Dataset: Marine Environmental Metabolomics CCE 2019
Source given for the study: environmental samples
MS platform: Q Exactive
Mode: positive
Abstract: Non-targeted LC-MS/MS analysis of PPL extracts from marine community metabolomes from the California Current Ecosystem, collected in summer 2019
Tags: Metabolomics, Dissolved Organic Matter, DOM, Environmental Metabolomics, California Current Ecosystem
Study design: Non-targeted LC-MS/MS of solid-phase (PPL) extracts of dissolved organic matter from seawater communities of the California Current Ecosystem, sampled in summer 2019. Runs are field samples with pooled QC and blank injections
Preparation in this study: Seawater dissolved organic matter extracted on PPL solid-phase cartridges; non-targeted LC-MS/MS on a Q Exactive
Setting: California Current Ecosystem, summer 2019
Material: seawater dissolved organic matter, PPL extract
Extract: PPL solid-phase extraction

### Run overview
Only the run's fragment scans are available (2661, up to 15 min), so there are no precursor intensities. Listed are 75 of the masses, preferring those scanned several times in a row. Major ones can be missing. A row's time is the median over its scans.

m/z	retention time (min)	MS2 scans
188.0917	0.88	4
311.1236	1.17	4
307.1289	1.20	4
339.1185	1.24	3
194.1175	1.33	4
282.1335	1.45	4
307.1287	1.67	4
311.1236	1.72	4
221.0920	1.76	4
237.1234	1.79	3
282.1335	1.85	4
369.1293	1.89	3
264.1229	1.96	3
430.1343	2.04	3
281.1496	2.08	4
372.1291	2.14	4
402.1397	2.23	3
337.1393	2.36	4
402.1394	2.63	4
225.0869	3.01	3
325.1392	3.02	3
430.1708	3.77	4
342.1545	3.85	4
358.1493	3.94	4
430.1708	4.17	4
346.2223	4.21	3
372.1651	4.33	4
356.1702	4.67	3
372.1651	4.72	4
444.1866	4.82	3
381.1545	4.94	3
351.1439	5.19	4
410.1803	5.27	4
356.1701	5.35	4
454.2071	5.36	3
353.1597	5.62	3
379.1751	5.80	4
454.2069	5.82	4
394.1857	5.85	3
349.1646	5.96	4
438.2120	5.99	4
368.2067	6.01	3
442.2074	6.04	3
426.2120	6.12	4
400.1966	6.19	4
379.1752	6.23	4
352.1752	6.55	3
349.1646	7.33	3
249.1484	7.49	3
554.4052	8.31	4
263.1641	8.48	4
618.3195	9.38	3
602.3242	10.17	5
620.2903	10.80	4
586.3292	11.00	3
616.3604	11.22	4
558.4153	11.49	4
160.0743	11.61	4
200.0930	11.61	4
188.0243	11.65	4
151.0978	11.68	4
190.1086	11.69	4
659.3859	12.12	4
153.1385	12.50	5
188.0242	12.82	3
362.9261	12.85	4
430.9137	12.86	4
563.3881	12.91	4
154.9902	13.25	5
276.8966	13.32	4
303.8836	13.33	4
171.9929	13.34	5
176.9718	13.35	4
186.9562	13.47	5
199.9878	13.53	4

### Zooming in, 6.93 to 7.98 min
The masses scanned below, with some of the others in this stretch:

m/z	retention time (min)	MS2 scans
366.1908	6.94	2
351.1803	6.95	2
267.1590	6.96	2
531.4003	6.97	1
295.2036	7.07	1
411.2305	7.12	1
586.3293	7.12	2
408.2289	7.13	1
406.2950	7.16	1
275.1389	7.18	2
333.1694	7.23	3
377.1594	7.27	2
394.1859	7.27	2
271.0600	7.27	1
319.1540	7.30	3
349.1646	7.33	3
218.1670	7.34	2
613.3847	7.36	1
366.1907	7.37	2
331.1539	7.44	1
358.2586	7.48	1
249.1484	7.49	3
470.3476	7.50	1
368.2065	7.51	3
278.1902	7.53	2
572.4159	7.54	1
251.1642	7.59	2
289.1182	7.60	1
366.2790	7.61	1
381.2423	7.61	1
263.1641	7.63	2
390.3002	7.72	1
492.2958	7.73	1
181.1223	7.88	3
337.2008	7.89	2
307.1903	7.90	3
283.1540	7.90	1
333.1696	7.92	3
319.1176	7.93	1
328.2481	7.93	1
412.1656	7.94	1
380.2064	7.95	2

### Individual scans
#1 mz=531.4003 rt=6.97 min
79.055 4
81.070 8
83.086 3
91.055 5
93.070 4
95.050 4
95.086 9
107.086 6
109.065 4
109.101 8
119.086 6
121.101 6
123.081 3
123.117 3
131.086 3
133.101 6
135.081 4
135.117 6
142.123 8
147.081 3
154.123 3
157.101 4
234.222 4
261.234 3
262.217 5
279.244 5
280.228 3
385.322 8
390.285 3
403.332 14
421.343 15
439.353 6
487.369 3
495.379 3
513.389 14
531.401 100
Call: Tentative composition C28H55N2O7+.
Peak assignments: 79.055 C6H7+ | 81.070 C6H9+ | 83.086 C6H11+ | 91.055 C7H7+ | 93.070 C7H9+ | 95.050 C6H7O+ | 95.086 C7H11+ | 107.086 C8H11+ | 109.065 C7H9O+ | 109.101 C8H13+ | 119.086 C9H11+ | 123.081 C8H11O+ | 123.117 C9H15+ | 131.086 C10H11+ | 135.081 C9H11O+ | 135.117 C10H15+ | 142.123 C8H16NO+ | 147.081 C10H11O+ | 154.123 C9H16NO+ | 157.101 C12H13+ | 234.222 C16H28N+ | 261.234 C17H29N2+ | 262.217 C17H28NO+ | 279.244 C17H31N2O+ | 280.228 C17H30NO2+ | 385.322 C25H41N2O+ | 403.332 C25H43N2O2+ | 421.343 C25H45N2O3+ | 531.401 C28H55N2O7+ (precursor)

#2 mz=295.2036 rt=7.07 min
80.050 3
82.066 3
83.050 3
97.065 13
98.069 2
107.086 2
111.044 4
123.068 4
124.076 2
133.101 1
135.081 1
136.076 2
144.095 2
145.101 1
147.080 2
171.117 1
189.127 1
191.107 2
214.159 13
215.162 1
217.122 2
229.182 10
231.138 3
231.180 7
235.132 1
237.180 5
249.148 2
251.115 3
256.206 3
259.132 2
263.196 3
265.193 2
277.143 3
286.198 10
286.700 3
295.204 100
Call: Fragments with one fitting formula: 135.081 C9H11O+, 124.076 C7H10NO+, 111.044 C6H7O2+, 107.086 C8H11+, 97.065 C6H9O+, 83.050 C5H7O+, 82.066 C5H8N+, 80.050 C5H6N+. No formula scored well. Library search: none.

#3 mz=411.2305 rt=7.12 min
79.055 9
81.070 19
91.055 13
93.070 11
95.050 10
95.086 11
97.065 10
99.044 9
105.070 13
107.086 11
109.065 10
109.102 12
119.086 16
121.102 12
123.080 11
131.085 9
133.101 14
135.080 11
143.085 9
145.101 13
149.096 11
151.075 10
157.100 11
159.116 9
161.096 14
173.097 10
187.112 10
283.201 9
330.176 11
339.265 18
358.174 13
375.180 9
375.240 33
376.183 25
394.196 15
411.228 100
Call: Fragments with one fitting formula: 149.096 C10H13O+, 123.080 C8H11O+, 119.086 C9H11+, 109.102 C8H13+, 109.065 C7H9O+, 107.086 C8H11+, 105.070 C8H9+, 99.044 C5H7O2+, 97.065 C6H9O+, 95.086 C7H11+, 95.050 C6H7O+, 93.070 C7H9+, 91.055 C7H7+, 81.070 C6H9+, 79.055 C6H7+. Often a marker: 91.055 (benzyl or tropylium); isomers are possible. No formula scored well. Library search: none.

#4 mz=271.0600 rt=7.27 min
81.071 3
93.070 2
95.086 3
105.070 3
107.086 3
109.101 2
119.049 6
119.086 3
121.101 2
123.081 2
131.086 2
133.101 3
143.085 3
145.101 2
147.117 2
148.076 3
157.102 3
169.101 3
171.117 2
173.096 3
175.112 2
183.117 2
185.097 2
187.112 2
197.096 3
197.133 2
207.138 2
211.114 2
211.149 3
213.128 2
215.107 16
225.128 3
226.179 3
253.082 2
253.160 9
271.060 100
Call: Tentative composition C15H11O5+. This spectrum alone may not be enough to confirm it.

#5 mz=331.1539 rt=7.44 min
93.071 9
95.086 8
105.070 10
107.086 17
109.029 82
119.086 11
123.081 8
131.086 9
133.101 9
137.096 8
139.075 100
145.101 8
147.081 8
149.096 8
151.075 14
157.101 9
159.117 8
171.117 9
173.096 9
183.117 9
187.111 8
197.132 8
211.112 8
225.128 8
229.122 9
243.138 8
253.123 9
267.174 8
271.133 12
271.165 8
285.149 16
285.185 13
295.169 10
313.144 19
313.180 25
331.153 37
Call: Ion formula C19H23O5+; adduct and structure open.
Peak assignments: 93.071 C7H9+ | 95.086 C7H11+ | 105.070 C8H9+ | 107.086 C8H11+ | 109.029 C6H5O2+ | 119.086 C9H11+ | 123.081 C8H11O+ | 131.086 C10H11+ | 137.096 C9H13O+ | 139.075 C8H11O2+ | 147.081 C10H11O+ | 149.096 C10H13O+ | 151.075 C9H11O2+ | 157.101 C12H13+ | 159.117 C12H15+ | 171.117 C13H15+ | 173.096 C12H13O+ | 183.117 C14H15+ | 187.111 C13H15O+ | 197.132 C15H17+ | 211.112 C15H15O+ | 225.128 C16H17O+ | 243.138 C16H19O2+ | 253.123 C17H17O2+ | 271.133 C17H19O3+ | 285.149 C18H21O3+ | 313.144 C19H21O4+ | 331.153 C19H23O5+ (precursor)

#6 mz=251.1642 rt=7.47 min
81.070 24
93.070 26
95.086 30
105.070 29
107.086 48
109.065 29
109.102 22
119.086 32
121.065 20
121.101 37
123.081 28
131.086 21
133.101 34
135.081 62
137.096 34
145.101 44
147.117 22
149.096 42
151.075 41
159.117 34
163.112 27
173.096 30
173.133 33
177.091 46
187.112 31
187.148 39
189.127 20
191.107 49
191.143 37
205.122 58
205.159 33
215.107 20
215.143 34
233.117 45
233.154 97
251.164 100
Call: Likely formula C15H22O3 ([M+H]+, ion C15H23O3+).
Peak assignments: 81.070 C6H9+ | 93.070 C7H9+ | 95.086 C7H11+ | 105.070 C8H9+ | 107.086 C8H11+ | 109.065 C7H9O+ | 109.102 C8H13+ | 119.086 C9H11+ | 121.065 C8H9O+ | 123.081 C8H11O+ | 131.086 C10H11+ | 135.081 C9H11O+ | 137.096 C9H13O+ | 147.117 C11H15+ | 149.096 C10H13O+ | 151.075 C9H11O2+ | 159.117 C12H15+ | 163.112 C11H15O+ | 173.096 C12H13O+ | 173.133 C13H17+ | 177.091 C11H13O2+ | 187.112 C13H15O+ | 187.148 C14H19+ | 189.127 C13H17O+ | 191.107 C12H15O2+ | 191.143 C13H19O+ | 205.122 C13H17O2+ | 205.159 C14H21O+ | 215.143 C15H19O+ | 233.154 C15H21O2+ | 251.164 C15H23O3+ (precursor)

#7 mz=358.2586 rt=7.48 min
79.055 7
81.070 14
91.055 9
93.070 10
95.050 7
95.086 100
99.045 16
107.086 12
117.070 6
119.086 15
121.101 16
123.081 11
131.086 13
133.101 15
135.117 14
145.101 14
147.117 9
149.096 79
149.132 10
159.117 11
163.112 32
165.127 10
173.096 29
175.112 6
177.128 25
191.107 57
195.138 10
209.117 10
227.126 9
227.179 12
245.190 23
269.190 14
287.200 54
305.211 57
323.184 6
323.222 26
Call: Likely formula C19H32O5 ([M+NH4]+, ion C19H36NO5+).
Peak assignments: 79.055 C6H7+ | 81.070 C6H9+ | 91.055 C7H7+ | 93.070 C7H9+ | 95.050 C6H7O+ | 95.086 C7H11+ | 99.045 C5H7O2+ | 107.086 C8H11+ | 117.070 C9H9+ | 119.086 C9H11+ | 123.081 C8H11O+ | 131.086 C10H11+ | 135.117 C10H15+ | 147.117 C11H15+ | 149.096 C10H13O+ | 149.132 C11H17+ | 159.117 C12H15+ | 163.112 C11H15O+ | 165.127 C11H17O+ | 173.096 C12H13O+ | 175.112 C12H15O+ | 177.128 C12H17O+ | 191.107 C12H15O2+ | 195.138 C12H19O2+ | 227.179 C17H23+ | 245.190 C17H25O+ | 323.222 C19H31O4+

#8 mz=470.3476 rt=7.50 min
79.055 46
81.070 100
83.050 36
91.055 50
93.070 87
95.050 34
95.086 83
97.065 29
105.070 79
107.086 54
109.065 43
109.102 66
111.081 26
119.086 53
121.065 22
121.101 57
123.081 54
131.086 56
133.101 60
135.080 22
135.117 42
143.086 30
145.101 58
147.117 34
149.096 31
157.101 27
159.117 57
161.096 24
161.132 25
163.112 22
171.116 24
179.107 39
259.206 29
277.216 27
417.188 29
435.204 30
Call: Likely formula C26H44O6 ([M+NH4]+, ion C26H48NO6+).
Peak assignments: 79.055 C6H7+ | 81.070 C6H9+ | 83.050 C5H7O+ | 91.055 C7H7+ | 93.070 C7H9+ | 95.050 C6H7O+ | 95.086 C7H11+ | 97.065 C6H9O+ | 105.070 C8H9+ | 107.086 C8H11+ | 109.065 C7H9O+ | 109.102 C8H13+ | 111.081 C7H11O+ | 119.086 C9H11+ | 121.065 C8H9O+ | 123.081 C8H11O+ | 131.086 C10H11+ | 135.080 C9H11O+ | 135.117 C10H15+ | 143.086 C11H11+ | 147.117 C11H15+ | 149.096 C10H13O+ | 157.101 C12H13+ | 159.117 C12H15+ | 161.096 C11H13O+ | 161.132 C12H17+ | 163.112 C11H15O+ | 179.107 C11H15O2+ | 277.216 C18H29O2+

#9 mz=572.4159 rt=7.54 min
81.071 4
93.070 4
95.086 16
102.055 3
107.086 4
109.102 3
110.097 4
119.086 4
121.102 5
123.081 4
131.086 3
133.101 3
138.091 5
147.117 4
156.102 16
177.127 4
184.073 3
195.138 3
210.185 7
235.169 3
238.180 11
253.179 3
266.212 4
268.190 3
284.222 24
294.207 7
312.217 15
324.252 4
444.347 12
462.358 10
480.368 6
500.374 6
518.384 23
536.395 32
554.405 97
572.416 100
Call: Likely formula C31H57NO8 ([M+H]+, ion C31H58NO8+).
Peak assignments: 93.070 C7H9+ | 95.086 C7H11+ | 110.097 C7H12N+ | 138.091 C8H12NO+ | 147.117 C11H15+ | 156.102 C8H14NO2+ | 177.127 C12H17O+ | 210.185 C13H24NO+ | 238.180 C14H24NO2+ | 266.212 C16H28NO2+ | 284.222 C16H30NO3+ | 294.207 C17H28NO3+ | 312.217 C17H30NO4+ | 444.347 C28H46NO3+ | 462.358 C28H48NO4+ | 500.374 C31H50NO4+ | 518.384 C31H52NO5+ | 536.395 C31H54NO6+ | 554.405 C31H56NO7+ | 572.416 C31H58NO8+ (precursor)

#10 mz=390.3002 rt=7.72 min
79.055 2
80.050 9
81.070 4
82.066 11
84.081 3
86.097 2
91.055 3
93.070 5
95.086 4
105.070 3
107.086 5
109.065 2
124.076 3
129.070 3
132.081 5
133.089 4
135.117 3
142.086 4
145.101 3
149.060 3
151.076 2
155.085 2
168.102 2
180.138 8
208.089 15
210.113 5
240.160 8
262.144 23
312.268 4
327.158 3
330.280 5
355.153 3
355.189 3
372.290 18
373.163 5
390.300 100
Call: Ion formula C24H40NO3+; adduct and structure open.
Peak assignments: 79.055 C6H7+ | 80.050 C5H6N+ | 81.070 C6H9+ | 82.066 C5H8N+ | 84.081 C5H10N+ | 86.097 C5H12N+ | 91.055 C7H7+ | 93.070 C7H9+ | 95.086 C7H11+ | 105.070 C8H9+ | 107.086 C8H11+ | 109.065 C7H9O+ | 124.076 C7H10NO+ | 129.070 C10H9+ | 132.081 C9H10N+ | 135.117 C10H15+ | 142.086 C7H12NO2+ | 149.060 C9H9O2+ | 151.076 C9H11O2+ | 168.102 C9H14NO2+ | 180.138 C11H18NO+ | 210.113 C11H16NO3+ | 240.160 C13H22NO3+ | 262.144 C15H20NO3+ | 330.280 C22H36NO+ | 372.290 C24H38NO2+ | 390.300 C24H40NO3+ (precursor)

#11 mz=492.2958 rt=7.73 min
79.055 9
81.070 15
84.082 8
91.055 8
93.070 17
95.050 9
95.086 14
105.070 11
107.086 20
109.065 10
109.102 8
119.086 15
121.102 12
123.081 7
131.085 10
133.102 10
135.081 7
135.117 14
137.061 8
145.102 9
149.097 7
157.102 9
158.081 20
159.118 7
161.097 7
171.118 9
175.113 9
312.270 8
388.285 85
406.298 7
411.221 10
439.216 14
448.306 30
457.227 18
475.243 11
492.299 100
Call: Ion formula C27H42NO7+; adduct and structure open.
Peak assignments: 79.055 C6H7+ | 81.070 C6H9+ | 84.082 C5H10N+ | 91.055 C7H7+ | 93.070 C7H9+ | 95.050 C6H7O+ | 95.086 C7H11+ | 105.070 C8H9+ | 107.086 C8H11+ | 109.065 C7H9O+ | 109.102 C8H13+ | 119.086 C9H11+ | 123.081 C8H11O+ | 131.085 C10H11+ | 135.081 C9H11O+ | 135.117 C10H15+ | 137.061 C8H9O2+ | 149.097 C10H13O+ | 157.102 C12H13+ | 158.081 C7H12NO3+ | 159.118 C12H15+ | 161.097 C11H13O+ | 171.118 C13H15+ | 175.113 C12H15O+ | 312.270 C22H34N+ | 388.285 C24H38NO3+ | 448.306 C26H42NO5+ | 492.299 C27H42NO7+ (precursor)

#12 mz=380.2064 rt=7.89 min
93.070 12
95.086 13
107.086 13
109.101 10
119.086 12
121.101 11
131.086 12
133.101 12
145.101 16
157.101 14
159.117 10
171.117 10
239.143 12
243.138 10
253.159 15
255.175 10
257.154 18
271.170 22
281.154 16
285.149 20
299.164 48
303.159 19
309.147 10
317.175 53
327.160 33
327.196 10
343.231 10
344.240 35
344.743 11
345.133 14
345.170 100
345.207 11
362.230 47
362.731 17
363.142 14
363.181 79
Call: Neutral losses: NH3 to 363.181, H2O + NH3 to 345.170. Fragments with one fitting formula: 157.101 C12H13+, 131.086 C10H11+, 119.086 C9H11+, 109.101 C8H13+, 107.086 C8H11+, 95.086 C7H11+, 93.070 C7H9+. No formula scored well. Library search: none.

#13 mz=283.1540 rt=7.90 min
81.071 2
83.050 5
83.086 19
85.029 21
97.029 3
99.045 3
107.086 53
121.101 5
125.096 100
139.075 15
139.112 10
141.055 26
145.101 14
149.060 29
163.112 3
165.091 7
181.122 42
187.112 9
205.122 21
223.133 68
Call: Likely formula C15H22O5 ([M+H]+, ion C15H23O5+).
Peak assignments: 83.050 C5H7O+ | 83.086 C6H11+ | 85.029 C4H5O2+ | 107.086 C8H11+ | 125.096 C8H13O+ | 139.075 C8H11O2+ | 139.112 C9H15O+ | 141.055 C7H9O3+ | 149.060 C9H9O2+ | 165.091 C10H13O2+ | 181.122 C11H17O2+ | 187.112 C13H15O+ | 205.122 C13H17O2+ | 223.133 C13H19O3+

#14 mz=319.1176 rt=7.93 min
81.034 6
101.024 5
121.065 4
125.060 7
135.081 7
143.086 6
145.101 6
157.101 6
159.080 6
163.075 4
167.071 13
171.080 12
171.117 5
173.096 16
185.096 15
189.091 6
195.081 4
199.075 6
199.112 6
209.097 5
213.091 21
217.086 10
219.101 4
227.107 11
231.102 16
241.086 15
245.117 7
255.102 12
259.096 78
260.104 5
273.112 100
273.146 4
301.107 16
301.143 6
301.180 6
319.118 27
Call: Likely formula C17H18O6 ([M+H]+, ion C17H19O6+).
Peak assignments: 81.034 C5H5O+ | 101.024 C4H5O3+ | 121.065 C8H9O+ | 125.060 C7H9O2+ | 135.081 C9H11O+ | 143.086 C11H11+ | 157.101 C12H13+ | 159.080 C11H11O+ | 163.075 C10H11O2+ | 167.071 C9H11O3+ | 171.080 C12H11O+ | 171.117 C13H15+ | 173.096 C12H13O+ | 185.096 C13H13O+ | 189.091 C12H13O2+ | 195.081 C14H11O+ | 199.075 C13H11O2+ | 199.112 C14H15O+ | 209.097 C15H13O+ | 213.091 C14H13O2+ | 217.086 C13H13O3+ | 219.101 C13H15O3+ | 227.107 C15H15O2+ | 231.102 C14H15O3+ | 241.086 C15H13O3+ | 245.117 C15H17O3+ | 255.102 C16H15O3+ | 259.096 C15H15O4+ | 273.112 C16H17O4+ | 301.107 C17H17O5+ | 319.118 C17H19O6+ (precursor)

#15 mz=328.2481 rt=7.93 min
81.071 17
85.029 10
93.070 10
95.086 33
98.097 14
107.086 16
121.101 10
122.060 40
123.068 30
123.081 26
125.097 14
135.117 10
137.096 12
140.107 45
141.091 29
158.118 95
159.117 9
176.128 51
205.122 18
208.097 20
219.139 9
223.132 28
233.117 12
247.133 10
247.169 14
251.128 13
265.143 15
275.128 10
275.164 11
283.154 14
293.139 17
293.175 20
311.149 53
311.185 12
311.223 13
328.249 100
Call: [M+H]+ of C18H33NO4; probably CC(C)CC1NC(=O)CCCCCCCC(C)OC(=O)CC1O or a near isomer.
Peak assignments: 81.071 C6H9+ | 85.029 C4H5O2+ | 93.070 C7H9+ | 95.086 C7H11+ | 98.097 C6H12N+ | 107.086 C8H11+ | 122.060 C7H8NO+ | 123.068 C7H9NO+• | 123.081 C8H11O+ | 125.097 C8H13O+ | 135.117 C10H15+ | 137.096 C9H13O+ | 140.107 C8H14NO+ | 141.091 C8H13O2+ | 158.118 C8H16NO2+ | 159.117 C12H15+ | 176.128 C8H18NO3+ | 247.169 C16H23O2+ | 311.223 C18H31O4+ | 328.249 C18H34NO4+ (precursor)

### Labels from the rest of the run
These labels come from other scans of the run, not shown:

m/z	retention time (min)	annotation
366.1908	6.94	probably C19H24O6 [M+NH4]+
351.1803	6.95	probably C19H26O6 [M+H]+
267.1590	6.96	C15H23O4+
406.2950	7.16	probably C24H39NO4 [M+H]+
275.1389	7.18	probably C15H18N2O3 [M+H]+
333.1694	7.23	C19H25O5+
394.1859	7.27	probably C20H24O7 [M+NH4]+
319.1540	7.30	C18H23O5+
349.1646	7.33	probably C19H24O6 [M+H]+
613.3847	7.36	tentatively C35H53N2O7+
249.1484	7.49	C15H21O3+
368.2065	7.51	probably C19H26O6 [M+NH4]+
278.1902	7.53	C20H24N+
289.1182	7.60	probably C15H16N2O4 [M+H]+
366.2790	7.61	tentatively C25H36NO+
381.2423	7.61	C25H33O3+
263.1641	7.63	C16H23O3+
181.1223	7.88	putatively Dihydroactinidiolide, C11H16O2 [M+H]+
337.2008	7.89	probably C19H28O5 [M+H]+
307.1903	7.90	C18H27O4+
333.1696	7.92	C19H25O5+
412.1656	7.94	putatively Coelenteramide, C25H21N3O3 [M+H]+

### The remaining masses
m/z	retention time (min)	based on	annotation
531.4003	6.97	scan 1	tentatively C28H55N2O7+
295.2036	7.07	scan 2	unassigned
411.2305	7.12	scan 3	unassigned
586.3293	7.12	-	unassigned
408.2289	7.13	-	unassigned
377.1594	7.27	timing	probably [M+H]+ of the molecule that gives 394.1859 (C20H24O7)
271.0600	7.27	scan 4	tentatively C15H11O5+
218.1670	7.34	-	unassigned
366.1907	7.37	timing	probably [M+NH4]+ of the molecule that gives 349.1646 (C19H24O6)
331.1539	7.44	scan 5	C19H23O5+
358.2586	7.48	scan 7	probably C19H32O5 [M+NH4]+
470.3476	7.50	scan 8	probably C26H44O6 [M+NH4]+
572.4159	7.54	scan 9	probably C31H57NO8 [M+H]+
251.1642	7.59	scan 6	probably C15H22O3 [M+H]+
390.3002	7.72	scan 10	C24H40NO3+
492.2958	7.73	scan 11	C27H42NO7+
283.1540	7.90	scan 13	probably C15H22O5 [M+H]+
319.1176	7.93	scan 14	probably C17H18O6 [M+H]+
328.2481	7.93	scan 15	likely CC(C)CC1NC(=O)CCCCCCCC(C)OC(=O)CC1O or an isomer, C18H33NO4 [M+H]+
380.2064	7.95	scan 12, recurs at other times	unassigned (perhaps background, or a peak's tail)

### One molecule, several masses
- At 7.27 min, 2 masses probably come from one molecule, C20H24O7: 394.1859 [M+NH4]+ and 377.1594 [M+H]+.
- At 7.33 min, 2 masses probably come from one molecule, C19H24O6: 349.1646 [M+H]+ and 366.1907 [M+NH4]+.